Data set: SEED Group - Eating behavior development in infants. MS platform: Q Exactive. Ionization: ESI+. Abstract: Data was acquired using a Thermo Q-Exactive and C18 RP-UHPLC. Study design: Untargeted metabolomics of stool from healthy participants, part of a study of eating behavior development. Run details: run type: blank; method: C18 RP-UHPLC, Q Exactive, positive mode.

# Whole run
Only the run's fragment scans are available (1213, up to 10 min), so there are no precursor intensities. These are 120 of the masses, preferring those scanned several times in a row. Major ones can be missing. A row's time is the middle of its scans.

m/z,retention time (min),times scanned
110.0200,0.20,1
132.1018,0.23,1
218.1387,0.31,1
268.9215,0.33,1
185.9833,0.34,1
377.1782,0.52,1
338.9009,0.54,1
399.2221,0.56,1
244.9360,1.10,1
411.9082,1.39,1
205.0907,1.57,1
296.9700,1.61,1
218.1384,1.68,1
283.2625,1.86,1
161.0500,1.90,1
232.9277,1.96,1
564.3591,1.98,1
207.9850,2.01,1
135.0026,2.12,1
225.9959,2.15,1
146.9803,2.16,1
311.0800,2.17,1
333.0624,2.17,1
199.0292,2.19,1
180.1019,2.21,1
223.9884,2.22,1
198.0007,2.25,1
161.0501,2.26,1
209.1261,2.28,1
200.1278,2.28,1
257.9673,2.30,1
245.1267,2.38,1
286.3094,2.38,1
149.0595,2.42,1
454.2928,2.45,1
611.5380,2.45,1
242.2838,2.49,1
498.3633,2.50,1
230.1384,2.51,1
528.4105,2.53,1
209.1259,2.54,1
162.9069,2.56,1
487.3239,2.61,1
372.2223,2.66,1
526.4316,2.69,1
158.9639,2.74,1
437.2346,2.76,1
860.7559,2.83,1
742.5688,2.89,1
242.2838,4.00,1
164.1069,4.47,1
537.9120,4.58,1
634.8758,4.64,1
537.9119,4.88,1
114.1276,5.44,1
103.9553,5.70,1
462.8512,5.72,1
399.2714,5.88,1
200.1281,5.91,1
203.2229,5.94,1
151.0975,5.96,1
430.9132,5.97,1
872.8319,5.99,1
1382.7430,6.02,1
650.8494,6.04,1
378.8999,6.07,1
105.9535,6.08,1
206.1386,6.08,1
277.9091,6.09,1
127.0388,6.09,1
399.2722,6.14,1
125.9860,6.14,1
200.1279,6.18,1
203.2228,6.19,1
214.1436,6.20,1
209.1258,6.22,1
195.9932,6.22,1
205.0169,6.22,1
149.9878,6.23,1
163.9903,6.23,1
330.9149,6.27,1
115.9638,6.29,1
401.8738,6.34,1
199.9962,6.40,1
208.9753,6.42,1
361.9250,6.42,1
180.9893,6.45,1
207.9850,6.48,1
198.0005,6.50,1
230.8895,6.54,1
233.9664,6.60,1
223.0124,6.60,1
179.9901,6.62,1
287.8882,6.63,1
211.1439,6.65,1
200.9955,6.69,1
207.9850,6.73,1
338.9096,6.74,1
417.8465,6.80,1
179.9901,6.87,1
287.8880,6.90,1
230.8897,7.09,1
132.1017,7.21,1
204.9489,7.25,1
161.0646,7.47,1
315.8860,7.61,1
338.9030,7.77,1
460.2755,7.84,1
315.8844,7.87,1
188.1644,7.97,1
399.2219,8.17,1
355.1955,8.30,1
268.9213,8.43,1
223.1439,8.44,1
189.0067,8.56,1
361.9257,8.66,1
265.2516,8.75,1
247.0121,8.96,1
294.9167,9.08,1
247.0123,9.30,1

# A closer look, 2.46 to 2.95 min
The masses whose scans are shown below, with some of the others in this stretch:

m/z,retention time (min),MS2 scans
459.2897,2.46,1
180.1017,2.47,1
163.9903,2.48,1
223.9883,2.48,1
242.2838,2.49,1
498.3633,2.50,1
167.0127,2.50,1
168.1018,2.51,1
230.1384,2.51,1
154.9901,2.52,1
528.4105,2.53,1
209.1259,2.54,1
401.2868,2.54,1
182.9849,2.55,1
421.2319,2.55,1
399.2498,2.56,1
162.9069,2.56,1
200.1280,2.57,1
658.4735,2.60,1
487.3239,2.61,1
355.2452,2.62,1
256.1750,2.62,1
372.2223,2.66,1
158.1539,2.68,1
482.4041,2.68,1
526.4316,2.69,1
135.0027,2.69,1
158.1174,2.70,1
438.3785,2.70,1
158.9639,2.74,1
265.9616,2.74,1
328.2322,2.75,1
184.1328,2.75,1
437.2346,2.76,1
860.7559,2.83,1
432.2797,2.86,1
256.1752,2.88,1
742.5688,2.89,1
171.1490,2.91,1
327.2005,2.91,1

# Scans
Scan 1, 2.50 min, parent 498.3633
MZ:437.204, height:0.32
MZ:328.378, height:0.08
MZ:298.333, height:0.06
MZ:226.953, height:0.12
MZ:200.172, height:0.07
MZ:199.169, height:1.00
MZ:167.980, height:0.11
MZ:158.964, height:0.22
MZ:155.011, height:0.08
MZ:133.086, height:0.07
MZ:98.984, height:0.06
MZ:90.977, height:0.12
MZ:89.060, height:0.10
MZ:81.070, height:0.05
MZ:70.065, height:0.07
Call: Ion C24H52NO9+, likely [M+NH4]+ of C24H48O9; structure open. Estimated probability 0.98. Likely class: Fatty Acyls.
Structure candidates for C24H48O9 [M+NH4]+, most likely first:
- CCCCCCCCCC(=O)OCCOCCOCCOCCOCCOCCOCCO, p=0.50
- other, p=0.50
Peak assignments:
- 199.169 C12H23O2+
- 133.086 C6H13O3+
- 89.060 C4H9O2+
- 81.070 C6H9+

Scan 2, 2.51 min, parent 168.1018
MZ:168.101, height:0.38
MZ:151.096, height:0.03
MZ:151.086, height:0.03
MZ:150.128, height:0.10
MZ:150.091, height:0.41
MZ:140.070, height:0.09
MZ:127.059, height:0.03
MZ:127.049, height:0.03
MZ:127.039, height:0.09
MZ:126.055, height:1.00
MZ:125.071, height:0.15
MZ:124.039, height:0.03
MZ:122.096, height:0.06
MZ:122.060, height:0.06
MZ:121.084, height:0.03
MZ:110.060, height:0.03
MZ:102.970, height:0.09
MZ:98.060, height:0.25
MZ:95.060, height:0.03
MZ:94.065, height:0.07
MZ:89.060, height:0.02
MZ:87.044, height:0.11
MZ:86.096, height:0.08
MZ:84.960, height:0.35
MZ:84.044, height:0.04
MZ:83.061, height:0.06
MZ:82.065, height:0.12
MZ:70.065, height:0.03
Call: Composition C9H14NO2+; not identified further. Estimated probability 0.99.
Peak assignments:
- 168.101 precursor
- 150.091 C9H12NO+ loss of H2O
- 140.070 C7H10NO2+ loss of C2H4
- 126.055 C6H8NO2+ loss of C3H6
- 122.096 C8H12N+ loss of CH2O2
- 122.060 C7H8NO+ loss of C2H6O
- 98.060 C5H8NO+ loss of C4H6O
- 94.065 C6H8N+ loss of C3H6O2
- 87.044 C4H7O2+ loss of C5H7N
- 86.096 C5H12N+ loss of C4H2O2
- 82.065 C5H8N+ loss of C4H6O2

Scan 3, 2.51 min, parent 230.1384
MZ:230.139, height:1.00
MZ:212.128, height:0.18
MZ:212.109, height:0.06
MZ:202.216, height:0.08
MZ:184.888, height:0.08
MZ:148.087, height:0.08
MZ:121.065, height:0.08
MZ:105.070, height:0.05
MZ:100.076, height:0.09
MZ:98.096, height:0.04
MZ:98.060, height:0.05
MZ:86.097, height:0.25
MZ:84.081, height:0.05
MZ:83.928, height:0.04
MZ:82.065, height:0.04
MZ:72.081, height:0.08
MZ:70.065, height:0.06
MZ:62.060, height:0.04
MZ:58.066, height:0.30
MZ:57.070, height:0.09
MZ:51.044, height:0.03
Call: Tentative composition C11H20NO4+. Estimated probability 0.90.
Peak assignments:
- 230.139 precursor
- 212.128 C11H18NO3+ loss of H2O
- 121.065 C8H9O+
- 105.070 C8H9+
- 100.076 C5H10NO+ loss of C6H10O3
- 98.096 C6H12N+ loss of C5H8O4
- 98.060 C5H8NO+ loss of C6H12O3
- 86.097 C5H12N+ loss of C6H8O4
- 84.081 C5H10N+ loss of C6H10O4
- 82.065 C5H8N+ loss of C6H12O4
- 72.081 C4H10N+ loss of C7H10O4
- 70.065 C4H8N+ loss of C7H12O4
- 62.060 C2H8NO+ loss of C9H12O3
- 58.066 C3H8N+ loss of C8H12O4
- 57.070 C4H9+ loss of C7H11NO4

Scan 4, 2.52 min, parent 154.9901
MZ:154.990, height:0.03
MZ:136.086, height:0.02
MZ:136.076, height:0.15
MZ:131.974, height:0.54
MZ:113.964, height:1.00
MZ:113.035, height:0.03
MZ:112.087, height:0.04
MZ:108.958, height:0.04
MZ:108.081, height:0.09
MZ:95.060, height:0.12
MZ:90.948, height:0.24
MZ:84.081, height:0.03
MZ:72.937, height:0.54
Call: Likely inorganic or metal-containing ion. Estimated probability 0.80.

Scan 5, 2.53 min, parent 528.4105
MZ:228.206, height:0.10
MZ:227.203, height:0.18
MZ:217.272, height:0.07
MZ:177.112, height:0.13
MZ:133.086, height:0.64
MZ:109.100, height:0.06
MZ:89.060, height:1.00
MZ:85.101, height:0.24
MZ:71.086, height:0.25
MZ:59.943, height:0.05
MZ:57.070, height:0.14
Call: Tentatively CCCCCCCCCCOCCOCCOCCOCCOCCOCCOCCOCCO or a related isomer (C26H54O9, [M+NH4]+). Estimated probability 0.69. Likely class: Organooxygen compounds.
Peak assignments:
- 177.112 C8H17O4+
- 133.086 C6H13O3+
- 109.100 C8H13+
- 89.060 C4H9O2+
- 85.101 C6H13+
- 71.086 C5H11+
- 57.070 C4H9+

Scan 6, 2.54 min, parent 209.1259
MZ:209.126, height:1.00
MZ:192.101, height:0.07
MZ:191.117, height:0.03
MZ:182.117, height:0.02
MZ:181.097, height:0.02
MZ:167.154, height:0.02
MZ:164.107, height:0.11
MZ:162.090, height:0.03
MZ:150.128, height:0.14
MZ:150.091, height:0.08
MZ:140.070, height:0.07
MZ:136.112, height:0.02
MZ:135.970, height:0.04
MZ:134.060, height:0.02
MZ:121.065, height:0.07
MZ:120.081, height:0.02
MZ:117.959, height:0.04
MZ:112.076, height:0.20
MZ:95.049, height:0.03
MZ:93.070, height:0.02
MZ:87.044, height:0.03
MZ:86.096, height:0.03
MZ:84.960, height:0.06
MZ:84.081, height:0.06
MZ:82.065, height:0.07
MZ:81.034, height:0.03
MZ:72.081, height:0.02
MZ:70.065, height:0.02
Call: Ion C9H18N2NaO2+, likely [M+Na]+ of C9H18N2O2; structure open. This ion alone may not settle the call. Estimated probability 0.86.
Peak assignments:
- 209.126 precursor
- 150.091 C9H12NO+
- 140.070 C7H10NO2+
- 136.112 C9H14N+
- 121.065 C8H9O+
- 120.081 C8H10N+
- 112.076 C6H10NO+ loss of C3H8NNaO
- 95.049 C6H7O+
- 93.070 C7H9+
- 87.044 C4H7O2+ loss of C5H11N2Na
- 86.096 C5H12N+ loss of C4H6NNaO2
- 84.081 C5H10N+ loss of C4H8NNaO2
- 82.065 C5H8N+ loss of C4H10NNaO2
- 81.034 C5H5O+
- 72.081 C4H10N+ loss of C5H8NNaO2
- 70.065 C4H8N+ loss of C5H10NNaO2

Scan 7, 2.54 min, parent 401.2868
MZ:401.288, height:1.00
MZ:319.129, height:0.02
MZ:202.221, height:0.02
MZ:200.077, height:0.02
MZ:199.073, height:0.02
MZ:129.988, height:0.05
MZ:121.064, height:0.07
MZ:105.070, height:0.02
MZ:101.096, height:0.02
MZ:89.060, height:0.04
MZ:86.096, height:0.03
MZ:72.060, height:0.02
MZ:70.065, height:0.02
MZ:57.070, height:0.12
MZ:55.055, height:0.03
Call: Low-mass fragments fit 105.070 C8H9+, 89.060 C4H9O2+, 86.096 C5H12N+, 70.065 C4H8N+, 57.070 C4H9+, 55.055 C4H7+. Possible markers: 89.060 (polyethylene glycol unit), 86.096 (leucine or isoleucine immonium), 70.065 (proline immonium).

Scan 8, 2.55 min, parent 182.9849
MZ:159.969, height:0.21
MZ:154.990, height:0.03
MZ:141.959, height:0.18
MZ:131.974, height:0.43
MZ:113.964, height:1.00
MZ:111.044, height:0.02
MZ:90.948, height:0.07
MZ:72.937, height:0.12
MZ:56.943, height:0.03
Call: Likely inorganic or metal-containing ion. Estimated probability 0.80.

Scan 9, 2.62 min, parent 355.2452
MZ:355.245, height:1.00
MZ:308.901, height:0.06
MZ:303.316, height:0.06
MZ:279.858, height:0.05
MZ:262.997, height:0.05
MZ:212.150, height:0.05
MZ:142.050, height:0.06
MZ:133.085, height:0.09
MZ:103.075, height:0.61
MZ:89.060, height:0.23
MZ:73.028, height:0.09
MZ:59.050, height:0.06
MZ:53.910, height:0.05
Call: Low-mass fragments fit 142.050 C6H8NO3+, 103.075 C5H11O2+, 89.060 C4H9O2+, 73.028 C3H5O2+, 59.050 C3H7O+. Possible markers: 89.060 (polyethylene glycol unit).

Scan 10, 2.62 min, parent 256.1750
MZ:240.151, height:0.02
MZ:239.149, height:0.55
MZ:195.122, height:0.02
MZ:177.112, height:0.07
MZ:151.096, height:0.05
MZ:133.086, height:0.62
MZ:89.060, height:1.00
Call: Likely pentaethylene glycol, OCCOCCOCCOCCOCCO or a close isomer (C10H22O6, [M+NH4]+). Estimated probability 0.75. Likely class: Organooxygen compounds.
Structure candidates for C10H22O6 [M+NH4]+, most likely first:
- pentaethylene glycol, OCCOCCOCCOCCOCCO, p=0.46
- other, p=0.54
Peak assignments:
- 239.149 C10H23O6+ loss of NH3
- 177.112 C8H17O4+
- 151.096 C6H15O4+ loss of C4H11NO2
- 133.086 C6H13O3+
- 89.060 C4H9O2+

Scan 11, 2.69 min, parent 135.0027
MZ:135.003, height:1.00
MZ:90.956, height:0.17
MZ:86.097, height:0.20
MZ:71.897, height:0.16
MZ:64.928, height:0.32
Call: Likely inorganic or metal-containing ion. Estimated probability 0.65.

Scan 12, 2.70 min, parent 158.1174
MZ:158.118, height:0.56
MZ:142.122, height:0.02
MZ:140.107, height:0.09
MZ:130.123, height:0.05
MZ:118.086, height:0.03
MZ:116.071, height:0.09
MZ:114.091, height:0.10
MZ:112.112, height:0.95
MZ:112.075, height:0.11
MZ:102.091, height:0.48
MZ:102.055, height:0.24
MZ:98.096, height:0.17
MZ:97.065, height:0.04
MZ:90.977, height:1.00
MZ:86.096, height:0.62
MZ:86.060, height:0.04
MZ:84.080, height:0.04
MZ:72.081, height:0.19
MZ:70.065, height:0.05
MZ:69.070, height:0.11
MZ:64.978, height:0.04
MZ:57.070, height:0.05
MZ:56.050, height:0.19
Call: Ion C8H16NO2+, likely [M+H]+ of C8H15NO2; structure open. Estimated probability 0.89. Likely class: Carboxylic acids and derivatives.
Structure candidates for C8H15NO2 [M+H]+, most likely first:
- 2-(ethenylamino)-4-methylpentanoic acid, C=CNC(CC(C)C)C(=O)O, p=0.07
- 2-methyl-4-(2-methylpropyl)-1,3-oxazolidin-5-one, CC(C)CC1NC(C)OC1=O, p=0.07
- other, p=0.86
Peak assignments:
- 158.118 precursor
- 140.107 C8H14NO+ loss of H2O
- 130.123 C7H16NO+ loss of CO
- 116.071 C5H10NO2+ loss of C3H6
- 114.091 C6H12NO+ loss of C2H4O
- 112.112 C7H14N+ loss of CH2O2
- 112.075 C6H10NO+ loss of C2H6O
- 102.091 C5H12NO+ loss of C3H4O
- 102.055 C4H8NO2+ loss of C4H8
- 98.096 C6H12N+ loss of C2H4O2
- 97.065 C6H9O+ loss of C2H7NO
- 86.096 C5H12N+ loss of C3H4O2
- 72.081 C4H10N+ loss of C4H6O2
- 70.065 C4H8N+ loss of C4H8O2
- 69.070 C5H9+ loss of C3H7NO2
- 57.070 C4H9+ loss of C4H7NO2
- 56.050 C3H6N+ loss of C5H10O2

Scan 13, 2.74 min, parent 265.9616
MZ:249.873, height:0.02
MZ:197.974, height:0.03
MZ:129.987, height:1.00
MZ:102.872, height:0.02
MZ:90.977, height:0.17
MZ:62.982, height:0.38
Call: Likely inorganic or metal-containing ion. Estimated probability 0.80.

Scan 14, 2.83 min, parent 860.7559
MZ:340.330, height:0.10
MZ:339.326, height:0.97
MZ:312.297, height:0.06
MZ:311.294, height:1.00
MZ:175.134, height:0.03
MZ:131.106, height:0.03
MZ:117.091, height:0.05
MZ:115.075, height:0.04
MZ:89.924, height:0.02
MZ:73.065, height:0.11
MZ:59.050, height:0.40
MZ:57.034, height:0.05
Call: Low-mass fragments fit 117.091 C6H13O2+, 73.065 C4H9O+, 59.050 C3H7O+.

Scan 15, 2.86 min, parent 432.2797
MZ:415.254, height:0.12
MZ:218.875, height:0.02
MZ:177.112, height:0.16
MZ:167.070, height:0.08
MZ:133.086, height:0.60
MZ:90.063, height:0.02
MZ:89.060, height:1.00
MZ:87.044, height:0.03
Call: [M+NH4]+ of C18H38O10, probably Nonaethylene glycol, OCCOCCOCCOCCOCCOCCOCCOCCOCCO. Estimated probability 0.87. Likely class: Organooxygen compounds.
Structure candidates for C18H38O10 [M+NH4]+, most likely first:
- Nonaethylene glycol, OCCOCCOCCOCCOCCOCCOCCOCCOCCO, p=0.87
- other, p=0.13
Peak assignments:
- 415.254 C18H39O10+ loss of NH3
- 177.112 C8H17O4+ (piece *CCOCCOCCOCCO)
- 167.070 C9H11O3+
- 133.086 C6H13O3+ (piece *CCOCCOCCO)
- 89.060 C4H9O2+ (piece *CCOCCO)

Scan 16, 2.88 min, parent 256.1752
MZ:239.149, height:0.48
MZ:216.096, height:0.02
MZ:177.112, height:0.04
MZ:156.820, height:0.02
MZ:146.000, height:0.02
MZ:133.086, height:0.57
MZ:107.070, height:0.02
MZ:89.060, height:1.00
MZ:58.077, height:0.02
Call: Likely pentaethylene glycol, OCCOCCOCCOCCOCCO or a close isomer (C10H22O6, [M+NH4]+). Estimated probability 0.74. Likely class: Organooxygen compounds.
Structure candidates for C10H22O6 [M+NH4]+, most likely first:
- pentaethylene glycol, OCCOCCOCCOCCOCCO, p=0.45
- other, p=0.55
Peak assignments:
- 239.149 C10H23O6+ loss of NH3
- 177.112 C8H17O4+
- 133.086 C6H13O3+
- 89.060 C4H9O2+

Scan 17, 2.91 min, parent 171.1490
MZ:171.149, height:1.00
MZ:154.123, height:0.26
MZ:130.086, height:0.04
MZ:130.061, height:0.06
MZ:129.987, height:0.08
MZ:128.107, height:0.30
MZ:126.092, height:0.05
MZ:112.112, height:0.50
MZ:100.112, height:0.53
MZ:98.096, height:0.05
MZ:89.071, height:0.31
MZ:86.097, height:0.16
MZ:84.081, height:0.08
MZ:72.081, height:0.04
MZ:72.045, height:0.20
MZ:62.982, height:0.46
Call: Ion C9H19N2O+, likely [M+H]+ of C9H18N2O; structure open. Estimated probability 0.84.
Peak assignments:
- 171.149 precursor
- 154.123 C9H16NO+ loss of NH3
- 128.107 C7H14NO+ loss of C2H5N
- 126.092 C7H12NO+ loss of C2H7N
- 112.112 C7H14N+ loss of C2H5NO
- 100.112 C6H14N+ loss of C3H5NO
- 98.096 C6H12N+ loss of C3H7NO
- 89.071 C3H9N2O+ loss of C6H10
- 86.097 C5H12N+ loss of C4H7NO
- 84.081 C5H10N+ loss of C4H9NO
- 72.081 C4H10N+ loss of C5H9NO
- 72.045 C3H6NO+ loss of C6H13N

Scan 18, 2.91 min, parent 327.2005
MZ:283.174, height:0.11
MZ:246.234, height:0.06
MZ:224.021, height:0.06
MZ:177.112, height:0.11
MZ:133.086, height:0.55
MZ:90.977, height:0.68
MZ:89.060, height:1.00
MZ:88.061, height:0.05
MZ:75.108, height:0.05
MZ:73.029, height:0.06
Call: Tentatively heptaethylene glycol, OCCOCCOCCOCCOCCOCCOCCO (C14H30O8, [M+H]+). Estimated probability 0.58. Likely class: Organooxygen compounds.
Structure candidates for C14H30O8 [M+H]+, most likely first:
- heptaethylene glycol, OCCOCCOCCOCCOCCOCCOCCO, p=0.58
- other, p=0.42
Peak assignments:
- 283.174 C12H27O7+ loss of C2H4O
- 177.112 C8H17O4+ loss of C6H14O4
- 133.086 C6H13O3+ loss of C8H18O5
- 89.060 C4H9O2+
- 73.029 C3H5O2+

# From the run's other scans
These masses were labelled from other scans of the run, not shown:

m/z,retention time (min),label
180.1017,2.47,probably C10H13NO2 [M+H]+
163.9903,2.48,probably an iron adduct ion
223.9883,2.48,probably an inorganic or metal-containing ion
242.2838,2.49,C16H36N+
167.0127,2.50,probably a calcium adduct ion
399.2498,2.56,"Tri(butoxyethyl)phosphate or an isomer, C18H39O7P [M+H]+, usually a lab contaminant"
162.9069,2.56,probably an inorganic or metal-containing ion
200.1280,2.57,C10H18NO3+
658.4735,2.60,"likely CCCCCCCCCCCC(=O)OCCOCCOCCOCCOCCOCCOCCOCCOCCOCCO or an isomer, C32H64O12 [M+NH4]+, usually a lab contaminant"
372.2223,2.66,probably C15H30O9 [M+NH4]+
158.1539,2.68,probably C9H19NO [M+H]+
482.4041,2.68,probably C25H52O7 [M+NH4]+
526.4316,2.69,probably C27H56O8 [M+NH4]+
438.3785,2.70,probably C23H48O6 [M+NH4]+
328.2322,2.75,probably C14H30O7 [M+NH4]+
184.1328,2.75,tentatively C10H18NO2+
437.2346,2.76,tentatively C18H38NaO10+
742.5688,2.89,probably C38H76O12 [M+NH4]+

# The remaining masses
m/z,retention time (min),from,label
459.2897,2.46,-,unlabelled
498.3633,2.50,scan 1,probably C24H48O9 [M+NH4]+
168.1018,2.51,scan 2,C9H14NO2+
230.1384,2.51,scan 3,tentatively C11H20NO4+
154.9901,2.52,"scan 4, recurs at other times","probably an inorganic or metal-containing ion (perhaps background, or a peak's tail)"
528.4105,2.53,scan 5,"tentatively CCCCCCCCCCOCCOCCOCCOCCOCCOCCOCCOCCO or an isomer, C26H54O9 [M+NH4]+, usually a lab contaminant"
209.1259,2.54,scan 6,probably C9H18N2O2 [M+Na]+
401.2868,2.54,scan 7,unlabelled
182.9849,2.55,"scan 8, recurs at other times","probably an inorganic or metal-containing ion (perhaps background, or a peak's tail)"
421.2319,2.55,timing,"probably [M+Na]+ of the molecule that gives 399.2498 (Tri(butoxyethyl)phosphate or an isomer), usually a lab contaminant"
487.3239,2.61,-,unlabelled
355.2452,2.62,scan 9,unlabelled
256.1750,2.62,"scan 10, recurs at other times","likely pentaethylene glycol or an isomer, C10H22O6 [M+NH4]+, usually a lab contaminant (perhaps background, or a peak's tail)"
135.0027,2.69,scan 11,probably an inorganic or metal-containing ion
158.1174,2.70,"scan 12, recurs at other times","probably C8H15NO2 [M+H]+ (perhaps background, or a peak's tail)"
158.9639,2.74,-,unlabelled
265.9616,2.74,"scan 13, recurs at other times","probably an inorganic or metal-containing ion (perhaps background, or a peak's tail)"
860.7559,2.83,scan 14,unlabelled
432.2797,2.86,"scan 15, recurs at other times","likely Nonaethylene glycol, C18H38O10 [M+NH4]+, usually a lab contaminant (perhaps background, or a peak's tail)"
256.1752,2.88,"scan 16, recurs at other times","likely pentaethylene glycol or an isomer, C10H22O6 [M+NH4]+, usually a lab contaminant (perhaps background, or a peak's tail)"
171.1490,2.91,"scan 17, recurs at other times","probably C9H18N2O [M+H]+ (perhaps background, or a peak's tail)"
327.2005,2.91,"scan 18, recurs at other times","tentatively heptaethylene glycol, C14H30O8 [M+H]+, usually a lab contaminant (perhaps background, or a peak's tail)"

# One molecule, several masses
- At 2.56 min, 2 masses probably come from one molecule, Tri(butoxyethyl)phosphate or an isomer (C18H39O7P), usually a lab contaminant: 399.2498 [M+H]+ and 421.2319 [M+Na]+.